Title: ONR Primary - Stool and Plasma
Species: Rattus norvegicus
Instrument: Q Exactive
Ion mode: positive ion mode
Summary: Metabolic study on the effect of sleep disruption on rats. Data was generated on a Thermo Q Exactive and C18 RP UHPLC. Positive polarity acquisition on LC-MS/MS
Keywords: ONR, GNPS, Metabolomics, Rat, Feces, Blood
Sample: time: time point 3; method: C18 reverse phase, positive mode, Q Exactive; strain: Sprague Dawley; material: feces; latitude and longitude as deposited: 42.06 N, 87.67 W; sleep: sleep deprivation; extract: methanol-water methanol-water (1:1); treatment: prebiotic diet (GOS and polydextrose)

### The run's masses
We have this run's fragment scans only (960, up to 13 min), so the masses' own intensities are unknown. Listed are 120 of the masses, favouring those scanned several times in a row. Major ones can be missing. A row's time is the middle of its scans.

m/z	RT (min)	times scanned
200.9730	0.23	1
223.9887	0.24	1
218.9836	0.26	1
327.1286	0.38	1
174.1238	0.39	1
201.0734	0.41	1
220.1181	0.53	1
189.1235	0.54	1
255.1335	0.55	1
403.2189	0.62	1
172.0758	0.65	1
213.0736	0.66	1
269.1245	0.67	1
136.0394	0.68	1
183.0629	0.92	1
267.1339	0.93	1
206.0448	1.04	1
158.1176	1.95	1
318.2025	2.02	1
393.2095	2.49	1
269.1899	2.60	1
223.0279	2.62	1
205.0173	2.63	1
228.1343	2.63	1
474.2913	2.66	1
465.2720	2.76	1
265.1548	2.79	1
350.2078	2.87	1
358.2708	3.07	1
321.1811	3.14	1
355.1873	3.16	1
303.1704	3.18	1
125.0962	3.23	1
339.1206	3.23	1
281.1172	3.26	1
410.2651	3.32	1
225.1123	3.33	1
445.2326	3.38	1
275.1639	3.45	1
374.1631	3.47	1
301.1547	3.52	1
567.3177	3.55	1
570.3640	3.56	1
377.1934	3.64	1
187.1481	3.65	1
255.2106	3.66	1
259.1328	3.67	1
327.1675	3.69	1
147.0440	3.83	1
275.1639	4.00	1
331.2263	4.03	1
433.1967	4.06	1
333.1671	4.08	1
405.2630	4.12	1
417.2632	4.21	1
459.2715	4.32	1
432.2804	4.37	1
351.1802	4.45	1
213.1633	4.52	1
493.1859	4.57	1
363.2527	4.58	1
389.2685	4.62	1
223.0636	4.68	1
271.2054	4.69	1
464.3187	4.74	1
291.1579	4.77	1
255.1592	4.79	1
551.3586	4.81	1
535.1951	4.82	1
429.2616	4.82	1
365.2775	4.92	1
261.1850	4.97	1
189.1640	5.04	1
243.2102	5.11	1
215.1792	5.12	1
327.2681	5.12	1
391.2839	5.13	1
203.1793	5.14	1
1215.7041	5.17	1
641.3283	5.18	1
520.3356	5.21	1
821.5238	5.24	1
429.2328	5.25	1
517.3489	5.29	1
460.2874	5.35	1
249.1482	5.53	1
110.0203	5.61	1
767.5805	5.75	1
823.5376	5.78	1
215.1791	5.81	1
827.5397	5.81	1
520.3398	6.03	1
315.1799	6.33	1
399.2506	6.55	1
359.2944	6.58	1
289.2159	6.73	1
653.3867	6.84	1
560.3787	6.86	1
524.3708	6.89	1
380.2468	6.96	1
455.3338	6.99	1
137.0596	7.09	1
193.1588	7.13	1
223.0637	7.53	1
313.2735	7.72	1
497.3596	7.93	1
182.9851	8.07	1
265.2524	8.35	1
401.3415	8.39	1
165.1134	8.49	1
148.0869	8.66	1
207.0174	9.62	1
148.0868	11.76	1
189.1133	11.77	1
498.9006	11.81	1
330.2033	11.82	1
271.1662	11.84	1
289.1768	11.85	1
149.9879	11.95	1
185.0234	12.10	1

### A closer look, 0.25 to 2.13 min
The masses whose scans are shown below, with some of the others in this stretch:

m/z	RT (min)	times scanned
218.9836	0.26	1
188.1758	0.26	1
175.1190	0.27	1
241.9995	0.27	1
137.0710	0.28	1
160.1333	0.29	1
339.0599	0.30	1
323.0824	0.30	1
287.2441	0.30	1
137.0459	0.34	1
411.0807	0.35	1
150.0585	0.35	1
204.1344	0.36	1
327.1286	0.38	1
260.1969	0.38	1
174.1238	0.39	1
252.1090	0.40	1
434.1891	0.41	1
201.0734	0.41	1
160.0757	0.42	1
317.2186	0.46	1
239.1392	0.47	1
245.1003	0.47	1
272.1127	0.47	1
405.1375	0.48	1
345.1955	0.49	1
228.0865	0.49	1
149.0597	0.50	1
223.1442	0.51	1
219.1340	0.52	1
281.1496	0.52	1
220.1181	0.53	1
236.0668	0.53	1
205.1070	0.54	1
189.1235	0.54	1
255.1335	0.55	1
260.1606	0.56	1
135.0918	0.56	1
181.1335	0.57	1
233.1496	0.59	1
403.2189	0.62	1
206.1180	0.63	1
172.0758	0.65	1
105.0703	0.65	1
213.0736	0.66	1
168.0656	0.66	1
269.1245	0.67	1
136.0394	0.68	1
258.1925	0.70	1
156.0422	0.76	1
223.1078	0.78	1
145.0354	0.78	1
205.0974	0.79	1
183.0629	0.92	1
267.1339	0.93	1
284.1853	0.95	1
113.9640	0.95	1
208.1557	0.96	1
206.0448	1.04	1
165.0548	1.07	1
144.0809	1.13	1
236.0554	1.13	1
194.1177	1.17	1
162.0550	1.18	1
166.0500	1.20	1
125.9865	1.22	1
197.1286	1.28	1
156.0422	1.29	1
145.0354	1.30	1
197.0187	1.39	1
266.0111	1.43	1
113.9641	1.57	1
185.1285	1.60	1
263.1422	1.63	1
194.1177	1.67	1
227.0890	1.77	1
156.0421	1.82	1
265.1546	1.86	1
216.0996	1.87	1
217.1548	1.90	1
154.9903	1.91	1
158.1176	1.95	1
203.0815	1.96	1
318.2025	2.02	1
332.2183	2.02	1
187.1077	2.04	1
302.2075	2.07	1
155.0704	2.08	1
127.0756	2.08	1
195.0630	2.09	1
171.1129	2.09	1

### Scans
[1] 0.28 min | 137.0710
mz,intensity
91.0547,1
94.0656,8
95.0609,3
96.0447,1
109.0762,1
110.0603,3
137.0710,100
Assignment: The ion is C7H9N2O+.
Assigned peaks:
- 94.0656 C6H8N+ (loss of HNCO)
- 95.0609 C5H7N2+ (loss of C2H2O)
- 96.0447 C5H6NO+ (loss of C2H3N)
- 109.0762 C6H9N2+ (loss of CO)
- 110.0603 C6H8NO+ (loss of HCN)
- 137.0710 C7H9N2O+ precursor

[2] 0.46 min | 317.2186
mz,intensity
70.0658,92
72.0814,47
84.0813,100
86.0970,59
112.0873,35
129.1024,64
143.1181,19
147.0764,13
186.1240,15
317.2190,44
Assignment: Ion C14H29N4O4+, likely [M+H]+ of C14H28N4O4; structure open. Class: Polypeptides.
Assigned peaks:
- 70.0658 C4H8N+
- 72.0814 C4H10N+
- 84.0813 C5H10N+
- 86.0970 C5H12N+
- 112.0873 C5H10N3+
- 129.1024 C6H13N2O+
- 143.1181 C7H15N2O+
- 147.0764 C5H11N2O3+
- 186.1240 C8H16N3O2+
- 317.2190 C14H29N4O4+ precursor

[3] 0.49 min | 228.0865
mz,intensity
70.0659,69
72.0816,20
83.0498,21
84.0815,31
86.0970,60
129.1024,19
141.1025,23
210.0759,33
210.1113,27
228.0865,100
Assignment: The ion is C10H14NO5+.
Assigned peaks:
- 70.0659 C4H8N+
- 72.0816 C4H10N+
- 83.0498 C5H7O+
- 84.0815 C5H10N+
- 210.0759 C10H12NO4+ (loss of H2O)
- 228.0865 C10H14NO5+ precursor

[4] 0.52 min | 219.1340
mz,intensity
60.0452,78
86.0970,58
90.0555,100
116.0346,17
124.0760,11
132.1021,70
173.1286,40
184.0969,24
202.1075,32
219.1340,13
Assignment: Ion C9H19N2O4+, likely [M+H]+ of C9H18N2O4; structure open. Class: Carboxylic acids and derivatives.
Assigned peaks:
- 60.0452 C2H6NO+
- 86.0970 C5H12N+
- 90.0555 C3H8NO2+
- 116.0346 C4H6NO3+
- 124.0760 C7H10NO+
- 132.1021 C6H14NO2+ (loss of C3H5NO2)
- 173.1286 C8H17N2O2+ (loss of CH2O2)
- 184.0969 C9H14NO3+ (loss of H2O + NH3)
- 202.1075 C9H16NO4+ (loss of NH3)
- 219.1340 C9H19N2O4+ precursor
Ranked candidates for C9H18N2O4 [M+H]+:
- Pantothenamide, CC(C)(CO)C(O)C(=O)NCCC(N)=O (0.47)
- CC(C)(CN)C(O)C(=O)NCCC(=O)O (0.04)
- not listed (0.49)

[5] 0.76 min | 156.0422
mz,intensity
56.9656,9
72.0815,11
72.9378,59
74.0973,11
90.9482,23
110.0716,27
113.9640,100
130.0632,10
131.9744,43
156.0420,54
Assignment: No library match. No formula scored well. Small ions: 72.0815 C4H10N+.

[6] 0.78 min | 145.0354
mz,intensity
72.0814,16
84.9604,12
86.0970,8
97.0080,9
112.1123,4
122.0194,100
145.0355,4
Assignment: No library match. No formula scored well.

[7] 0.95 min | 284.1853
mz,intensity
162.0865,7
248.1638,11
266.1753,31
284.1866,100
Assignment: The ion is C15H26NO4+.
Assigned peaks:
- 266.1753 C15H24NO3+ (loss of H2O)
- 284.1866 C15H26NO4+ precursor

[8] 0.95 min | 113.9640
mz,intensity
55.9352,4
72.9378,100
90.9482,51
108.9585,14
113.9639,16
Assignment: Reads as iron adduct ion (FeC2H4NO+).

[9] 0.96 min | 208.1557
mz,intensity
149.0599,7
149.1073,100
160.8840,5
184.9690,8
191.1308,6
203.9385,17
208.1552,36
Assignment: Ion C10H18N5+, likely [M+H]+ of C10H17N5; structure open. A better scan would help confirm this.
Assigned peaks:
- 149.1073 C9H13N2+ (loss of CH5N3)
- 208.1552 C10H18N5+ precursor

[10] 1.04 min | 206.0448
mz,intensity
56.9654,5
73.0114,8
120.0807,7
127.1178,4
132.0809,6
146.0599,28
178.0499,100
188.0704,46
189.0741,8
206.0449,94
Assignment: [M+H]+ of C10H7NO4, probably xanthurenic acid, O=C(O)c1cc(O)c2cccc(O)c2n1. Class: Quinolines and derivatives.
Assigned peaks:
- 178.0499 C9H8NO3+ (loss of CO)
- 206.0449 C10H8NO4+ precursor
Ranked candidates for C10H7NO4 [M+H]+:
- xanthurenic acid, O=C(O)c1cc(O)c2cccc(O)c2n1 (0.73)
- not listed (0.27)

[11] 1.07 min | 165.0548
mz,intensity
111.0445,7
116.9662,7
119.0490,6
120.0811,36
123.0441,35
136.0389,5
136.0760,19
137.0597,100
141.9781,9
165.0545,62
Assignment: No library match. No formula scored well. Precursor loses CO to 137.0597, C2H2O to 123.0441. Small ions: 123.0441 C7H7O2+, 111.0445 C6H7O2+.

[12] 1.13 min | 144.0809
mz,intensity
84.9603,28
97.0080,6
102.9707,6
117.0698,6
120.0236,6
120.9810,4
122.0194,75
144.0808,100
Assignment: Ion formula probably C10H10N+. This spectrum alone may not be enough to confirm it. Much of the strong signal is not assigned to this ion.

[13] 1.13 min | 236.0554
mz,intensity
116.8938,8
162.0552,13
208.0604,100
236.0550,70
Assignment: Ion C11H10NO5+, likely [M+H]+ of C11H9NO5; structure open.
Assigned peaks:
- 162.0552 C9H8NO2+ (loss of C2H2O3)
- 208.0604 C10H10NO4+ (loss of CO)
- 236.0550 C11H10NO5+ precursor
Ranked candidates for C11H9NO5 [M+H]+:
- O=C(O)c1cc(=O)c2c(CO)ccc(O)c2[nH]1 (0.12)
- 2-(6-methoxy-2,3-dioxoindol-1-yl)acetic acid, COc1ccc2c(c1)N(CC(=O)O)C(=O)C2=O (0.06)
- O=C1CCn2c1cc1c(c2=O)COC(=O)C1O (0.05)
- not listed (0.77)

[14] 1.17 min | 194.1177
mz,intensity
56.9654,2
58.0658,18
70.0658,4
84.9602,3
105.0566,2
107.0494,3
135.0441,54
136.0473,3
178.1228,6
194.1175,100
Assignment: [M]+ of C11H16NO2; best candidate, uncertain: (4-carboxyphenyl)methyl-trimethylazanium, C[N+](C)(C)Cc1ccc(C(=O)O)cc1.
Assigned peaks:
- 58.0658 C3H8N+
- 70.0658 C4H8N+
- 107.0494 C7H7O+ (loss of C4H9NO)
- 135.0441 C8H7O2+ (loss of C3H9N)
- 194.1175 C11H16NO2+ precursor
Ranked candidates for C11H16NO2 [M]+:
- (4-carboxyphenyl)methyl-trimethylazanium, C[N+](C)(C)Cc1ccc(C(=O)O)cc1 (0.56)
- (3-carboxyphenyl)methyl-trimethylazanium, C[N+](C)(C)Cc1cccc(C(=O)O)c1 (0.06)
- not listed (0.38)

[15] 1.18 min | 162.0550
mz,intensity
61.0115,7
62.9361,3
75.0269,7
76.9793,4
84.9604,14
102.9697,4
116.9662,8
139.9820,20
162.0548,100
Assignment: Ion formula probably C9H8NO2+. A better scan would help confirm this.

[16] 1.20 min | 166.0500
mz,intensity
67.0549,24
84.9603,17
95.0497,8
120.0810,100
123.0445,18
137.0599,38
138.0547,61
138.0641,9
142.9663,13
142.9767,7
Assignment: The ion is C8H8NO3+. A better scan would help confirm this. Much of the strong signal is not assigned to this ion.

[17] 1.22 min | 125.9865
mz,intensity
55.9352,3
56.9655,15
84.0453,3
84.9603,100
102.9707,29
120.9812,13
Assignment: Reads as calcium adduct ion (CaC3H4NO2+).

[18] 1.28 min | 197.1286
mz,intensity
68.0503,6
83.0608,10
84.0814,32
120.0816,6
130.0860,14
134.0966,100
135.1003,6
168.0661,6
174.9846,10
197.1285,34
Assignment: [M+H]+ of C10H16N2O2, probably alpha-Amino-1H-pyrrole-1-hexanoic acid, NC(CCCCn1cccc1)C(=O)O. Class: Carboxylic acids and derivatives.
Assigned peaks:
- 68.0503 C4H6N+
- 83.0608 C4H7N2+
- 84.0814 C5H10N+
- 120.0816 C8H10N+ (loss of C2H7NO2)
- 130.0860 C6H12NO2+ (loss of C4H5N)
- 134.0966 C9H12N+ (loss of CH5NO2)
- 197.1285 C10H17N2O2+ precursor
Ranked candidates for C10H16N2O2 [M+H]+:
- alpha-Amino-1H-pyrrole-1-hexanoic acid, NC(CCCCn1cccc1)C(=O)O (0.71)
- not listed (0.29)

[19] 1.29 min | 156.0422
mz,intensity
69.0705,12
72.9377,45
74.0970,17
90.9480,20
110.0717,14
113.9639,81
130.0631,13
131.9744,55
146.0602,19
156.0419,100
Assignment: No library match. No formula scored well.

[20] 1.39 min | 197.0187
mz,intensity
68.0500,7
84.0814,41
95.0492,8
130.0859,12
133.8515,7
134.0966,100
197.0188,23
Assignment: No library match. No formula scored well.

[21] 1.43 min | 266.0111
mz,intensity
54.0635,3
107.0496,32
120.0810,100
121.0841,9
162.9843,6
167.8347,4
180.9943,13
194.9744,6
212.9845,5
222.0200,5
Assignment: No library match. No formula scored well. Small ions: 107.0496 C7H7O+.

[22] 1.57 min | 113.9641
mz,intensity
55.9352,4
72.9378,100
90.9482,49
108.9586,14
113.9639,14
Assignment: Reads as iron adduct ion (FeC2H4NO+).

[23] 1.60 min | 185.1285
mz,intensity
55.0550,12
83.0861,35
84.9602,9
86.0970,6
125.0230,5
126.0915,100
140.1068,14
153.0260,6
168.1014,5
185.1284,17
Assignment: Ion C9H17N2O2+, likely [M+H]+ of C9H16N2O2; structure open.
Assigned peaks:
- 55.0550 C4H7+
- 83.0861 C6H11+
- 86.0970 C5H12N+ (loss of C4H5NO2)
- 126.0915 C7H12NO+ (loss of C2H5NO)
- 140.1068 C8H14NO+ (loss of CH3NO)
- 168.1014 C9H14NO2+ (loss of NH3)
- 185.1284 C9H17N2O2+ precursor

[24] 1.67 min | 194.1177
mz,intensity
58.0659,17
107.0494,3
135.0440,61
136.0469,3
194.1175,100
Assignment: [M]+ of C11H16NO2; best candidate, uncertain: (4-carboxyphenyl)methyl-trimethylazanium, C[N+](C)(C)Cc1ccc(C(=O)O)cc1.
Assigned peaks:
- 58.0659 C3H8N+
- 107.0494 C7H7O+ (loss of C4H9NO)
- 135.0440 C8H7O2+ (loss of C3H9N)
- 194.1175 C11H16NO2+ precursor
Ranked candidates for C11H16NO2 [M]+:
- (4-carboxyphenyl)methyl-trimethylazanium, C[N+](C)(C)Cc1ccc(C(=O)O)cc1 (0.58)
- (3-carboxyphenyl)methyl-trimethylazanium, C[N+](C)(C)Cc1cccc(C(=O)O)c1 (0.06)
- not listed (0.36)

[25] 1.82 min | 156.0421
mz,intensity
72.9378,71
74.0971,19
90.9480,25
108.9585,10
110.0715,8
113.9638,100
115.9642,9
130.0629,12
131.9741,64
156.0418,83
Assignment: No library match. No formula scored well.

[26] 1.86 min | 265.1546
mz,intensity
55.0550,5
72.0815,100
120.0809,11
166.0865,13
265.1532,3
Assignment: [M+H]+ of C14H20N2O3; probably Valylphenylalanine, CC(C)C(N)C(=O)NC(Cc1ccccc1)C(=O)O or a near isomer. Class: Carboxylic acids and derivatives.
Assigned peaks:
- 55.0550 C4H7+
- 72.0815 C4H10N+
- 120.0809 C8H10N+
- 166.0865 C9H12NO2+ (loss of C5H9NO)
- 265.1532 C14H21N2O3+ precursor
Ranked candidates for C14H20N2O3 [M+H]+:
- Valylphenylalanine, CC(C)C(N)C(=O)NC(Cc1ccccc1)C(=O)O (0.38)
- not listed (0.62)

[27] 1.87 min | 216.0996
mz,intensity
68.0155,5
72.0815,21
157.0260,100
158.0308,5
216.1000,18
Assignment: Ion formula probably C11H15NNaO2+. A better scan would help confirm this.
Assigned peaks:
- 72.0815 C4H10N+
- 157.0260 C8H6NaO2+ (loss of C3H9N)
- 216.1000 C11H15NNaO2+ precursor

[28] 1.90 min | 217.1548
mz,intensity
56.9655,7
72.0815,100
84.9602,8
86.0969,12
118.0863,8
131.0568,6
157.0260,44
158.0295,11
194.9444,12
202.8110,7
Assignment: Ion C10H21N2O3+, likely [M+H]+ of C10H20N2O3; structure open. Class: Carboxylic acids and derivatives. A better scan would help confirm this.
Assigned peaks:
- 72.0815 C4H10N+
- 86.0969 C5H12N+
- 118.0863 C5H12NO2+ (loss of C5H9NO)
Ranked candidates for C10H20N2O3 [M+H]+:
- Valylvaline, CC(C)C(N)C(=O)NC(C(=O)O)C(C)C (0.11)
- not listed (0.89)

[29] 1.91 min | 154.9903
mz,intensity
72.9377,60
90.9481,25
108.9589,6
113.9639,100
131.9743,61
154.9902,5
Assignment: Likely inorganic or metal-containing ion.

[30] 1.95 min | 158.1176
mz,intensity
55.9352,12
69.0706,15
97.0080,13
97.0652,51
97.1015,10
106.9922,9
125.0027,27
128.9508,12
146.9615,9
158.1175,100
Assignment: The ion is C8H16NO2+. A better scan would help confirm this.

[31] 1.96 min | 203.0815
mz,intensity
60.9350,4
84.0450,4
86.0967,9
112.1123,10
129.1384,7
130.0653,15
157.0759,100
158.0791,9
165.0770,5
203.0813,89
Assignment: Ion C11H11N2O2+, likely [M+H]+ of C11H10N2O2; structure open. A better scan would help confirm this.
Assigned peaks:
- 84.0450 C4H6NO+
- 130.0653 C9H8N+ (loss of C2H3NO2)
- 157.0759 C10H9N2+ (loss of CH2O2)
- 203.0813 C11H11N2O2+ precursor

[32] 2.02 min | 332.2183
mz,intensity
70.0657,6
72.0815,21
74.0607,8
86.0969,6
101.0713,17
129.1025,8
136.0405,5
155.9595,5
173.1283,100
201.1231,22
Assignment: Ion C15H30N3O5+, likely [M+H]+ of C15H29N3O5; structure open.
Assigned peaks:
- 70.0657 C4H8N+
- 72.0815 C4H10N+
- 74.0607 C3H8NO+
- 86.0969 C5H12N+
- 101.0713 C4H9N2O+
- 129.1025 C6H13N2O+
- 136.0405 C7H6NO2+
- 173.1283 C8H17N2O2+
- 201.1231 C9H17N2O3+
Ranked candidates for C15H29N3O5 [M+H]+:
- Thr-Val-Leu, CC(C)CC(NC(=O)C(NC(=O)C(N)C(C)O)C(C)C)C(=O)O (0.21)
- Thr-Val-Ile, CCC(C)C(NC(=O)C(NC(=O)C(N)C(C)O)C(C)C)C(=O)O (0.09)
- not listed (0.70)

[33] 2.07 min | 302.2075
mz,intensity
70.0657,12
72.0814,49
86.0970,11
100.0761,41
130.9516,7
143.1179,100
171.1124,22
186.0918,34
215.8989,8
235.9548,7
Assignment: Ion C14H28N3O4+, likely [M+H]+ of C14H27N3O4; structure open.
Assigned peaks:
- 70.0657 C4H8N+
- 72.0814 C4H10N+
- 86.0970 C5H12N+
- 100.0761 C5H10NO+
- 143.1179 C7H15N2O+
- 171.1124 C8H15N2O2+
Ranked candidates for C14H27N3O4 [M+H]+:
- Ala-Val-Leu, CC(C)CC(NC(=O)C(NC(=O)C(C)N)C(C)C)C(=O)O (0.12)
- Val-Ala-Ile, CCC(C)C(NC(=O)C(C)NC(=O)C(N)C(C)C)C(=O)O (0.09)
- Gly-Ile-Ile, CCC(C)C(NC(=O)C(NC(=O)CN)C(C)CC)C(=O)O (0.08)
- Ala-Val-Ile, CCC(C)C(NC(=O)C(NC(=O)C(C)N)C(C)C)C(=O)O (0.08)
- Gly-Ile-Leu, CCC(C)C(NC(=O)CN)C(=O)NC(CC(C)C)C(=O)O (0.05)
- not listed (0.58)

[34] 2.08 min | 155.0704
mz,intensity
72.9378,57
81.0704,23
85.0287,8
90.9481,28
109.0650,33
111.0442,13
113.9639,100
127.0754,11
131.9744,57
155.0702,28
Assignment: Ion C8H11O3+, likely [M+H]+ of C8H10O3; structure open. Much of the strong signal is not assigned to this ion.

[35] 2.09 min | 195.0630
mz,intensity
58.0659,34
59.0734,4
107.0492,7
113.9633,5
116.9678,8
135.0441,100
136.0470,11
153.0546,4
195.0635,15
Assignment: Ion formula probably C8H12NaO4+. This ion alone may not settle the call.
Assigned peaks:
- 107.0492 C7H7O+
- 135.0441 C8H7O2+
- 153.0546 C8H9O3+
- 195.0635 C8H12NaO4+ precursor

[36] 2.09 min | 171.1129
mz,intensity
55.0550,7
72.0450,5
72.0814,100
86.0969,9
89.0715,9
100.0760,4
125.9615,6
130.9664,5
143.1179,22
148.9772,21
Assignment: Ion C8H15N2O2+, likely [M+H]+ of C8H14N2O2; structure open.
Assigned peaks:
- 55.0550 C4H7+
- 72.0450 C3H6NO+ (loss of C5H9NO)
- 72.0814 C4H10N+ (loss of C4H5NO2)
- 86.0969 C5H12N+ (loss of C3H3NO2)
- 89.0715 C3H9N2O+ (loss of C5H6O)
- 143.1179 C7H15N2O+ (loss of CO)
Ranked candidates for C8H14N2O2 [M+H]+:
- 2-methyl-5-propan-2-yl-2,5-dihydropyrazine-3,6-diol, CC1N=C(O)C(C(C)C)N=C1O (0.35)
- not listed (0.65)

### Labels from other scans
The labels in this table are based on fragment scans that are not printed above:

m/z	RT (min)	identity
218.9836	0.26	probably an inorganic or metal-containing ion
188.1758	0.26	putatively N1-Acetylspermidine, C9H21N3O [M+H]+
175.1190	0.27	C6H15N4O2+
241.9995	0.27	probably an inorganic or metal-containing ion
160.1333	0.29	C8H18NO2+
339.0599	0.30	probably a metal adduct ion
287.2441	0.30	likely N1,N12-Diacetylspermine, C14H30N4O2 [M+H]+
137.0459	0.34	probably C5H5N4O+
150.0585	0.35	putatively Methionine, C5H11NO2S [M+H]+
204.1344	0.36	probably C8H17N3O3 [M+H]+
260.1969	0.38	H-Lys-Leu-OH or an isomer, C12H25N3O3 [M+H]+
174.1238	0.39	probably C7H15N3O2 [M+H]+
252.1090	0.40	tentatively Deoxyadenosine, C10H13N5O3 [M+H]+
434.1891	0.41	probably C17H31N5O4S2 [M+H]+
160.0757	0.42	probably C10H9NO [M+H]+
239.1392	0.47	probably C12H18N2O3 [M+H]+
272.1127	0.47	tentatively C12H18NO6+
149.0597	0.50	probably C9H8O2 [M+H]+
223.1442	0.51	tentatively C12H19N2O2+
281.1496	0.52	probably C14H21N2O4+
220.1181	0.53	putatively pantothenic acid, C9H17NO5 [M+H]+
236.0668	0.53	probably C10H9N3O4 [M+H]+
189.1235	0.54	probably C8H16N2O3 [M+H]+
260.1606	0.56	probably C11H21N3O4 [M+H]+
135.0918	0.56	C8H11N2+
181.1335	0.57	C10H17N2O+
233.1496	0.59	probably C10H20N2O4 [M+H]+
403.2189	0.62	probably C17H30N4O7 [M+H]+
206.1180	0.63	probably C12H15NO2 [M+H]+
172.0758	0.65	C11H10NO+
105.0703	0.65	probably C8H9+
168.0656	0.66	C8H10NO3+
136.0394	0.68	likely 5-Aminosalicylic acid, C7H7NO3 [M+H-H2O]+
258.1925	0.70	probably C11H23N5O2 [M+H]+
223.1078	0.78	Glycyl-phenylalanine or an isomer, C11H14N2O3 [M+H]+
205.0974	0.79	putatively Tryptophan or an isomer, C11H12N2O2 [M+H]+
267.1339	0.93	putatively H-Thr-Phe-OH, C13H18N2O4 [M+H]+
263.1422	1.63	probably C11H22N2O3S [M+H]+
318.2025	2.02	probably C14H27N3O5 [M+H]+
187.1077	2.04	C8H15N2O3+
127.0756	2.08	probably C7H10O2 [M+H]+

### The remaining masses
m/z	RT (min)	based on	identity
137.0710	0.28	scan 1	C7H9N2O+
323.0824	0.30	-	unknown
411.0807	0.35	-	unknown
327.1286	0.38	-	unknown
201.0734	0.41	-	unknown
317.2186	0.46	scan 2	probably C14H28N4O4 [M+H]+
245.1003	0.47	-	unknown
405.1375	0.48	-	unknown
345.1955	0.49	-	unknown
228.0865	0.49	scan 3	C10H14NO5+
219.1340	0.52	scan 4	probably C9H18N2O4 [M+H]+
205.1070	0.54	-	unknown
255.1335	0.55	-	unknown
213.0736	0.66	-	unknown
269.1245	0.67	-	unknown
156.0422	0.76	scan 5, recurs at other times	unknown (perhaps background, or a peak's tail)
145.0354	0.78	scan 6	unknown
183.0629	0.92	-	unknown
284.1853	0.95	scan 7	C15H26NO4+
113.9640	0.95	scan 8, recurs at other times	probably an iron adduct ion (perhaps background, or a peak's tail)
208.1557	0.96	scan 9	probably C10H17N5 [M+H]+
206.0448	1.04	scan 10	likely xanthurenic acid, C10H7NO4 [M+H]+
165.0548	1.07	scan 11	unknown
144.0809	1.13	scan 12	tentatively C10H10N+ (the spectrum may be mixed)
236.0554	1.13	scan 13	probably C11H9NO5 [M+H]+
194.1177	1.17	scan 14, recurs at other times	tentatively (4-carboxyphenyl)methyl-trimethylazanium, C11H16NO2 [M]+, usually a lab contaminant (perhaps background, or a peak's tail)
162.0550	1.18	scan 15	tentatively C9H8NO2+
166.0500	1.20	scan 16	probably C8H8NO3+ (the spectrum may be mixed)
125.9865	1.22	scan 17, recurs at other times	probably a calcium adduct ion (perhaps background, or a peak's tail)
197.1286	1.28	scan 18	likely alpha-Amino-1H-pyrrole-1-hexanoic acid, C10H16N2O2 [M+H]+
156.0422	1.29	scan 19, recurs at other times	unknown (perhaps background, or a peak's tail)
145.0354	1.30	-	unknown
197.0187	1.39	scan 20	unknown
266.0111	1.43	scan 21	unknown
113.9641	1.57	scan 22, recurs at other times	probably an iron adduct ion (perhaps background, or a peak's tail)
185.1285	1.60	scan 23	probably C9H16N2O2 [M+H]+
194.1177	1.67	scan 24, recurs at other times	tentatively (4-carboxyphenyl)methyl-trimethylazanium, C11H16NO2 [M]+, usually a lab contaminant (perhaps background, or a peak's tail)
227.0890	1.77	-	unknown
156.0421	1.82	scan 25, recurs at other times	unknown (perhaps background, or a peak's tail)
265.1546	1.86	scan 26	likely Valylphenylalanine or an isomer, C14H20N2O3 [M+H]+
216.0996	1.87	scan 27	tentatively C11H15NNaO2+
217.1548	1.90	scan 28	probably C10H20N2O3 [M+H]+
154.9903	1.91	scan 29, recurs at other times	probably an inorganic or metal-containing ion (perhaps background, or a peak's tail)
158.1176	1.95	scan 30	probably C8H16NO2+
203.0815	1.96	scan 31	probably C11H10N2O2 [M+H]+
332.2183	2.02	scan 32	probably C15H29N3O5 [M+H]+
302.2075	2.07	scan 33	probably C14H27N3O4 [M+H]+
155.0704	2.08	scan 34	probably C8H10O3 [M+H]+ (the spectrum may be mixed)
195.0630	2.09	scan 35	tentatively C8H12NaO4+
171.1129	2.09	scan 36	probably C8H14N2O2 [M+H]+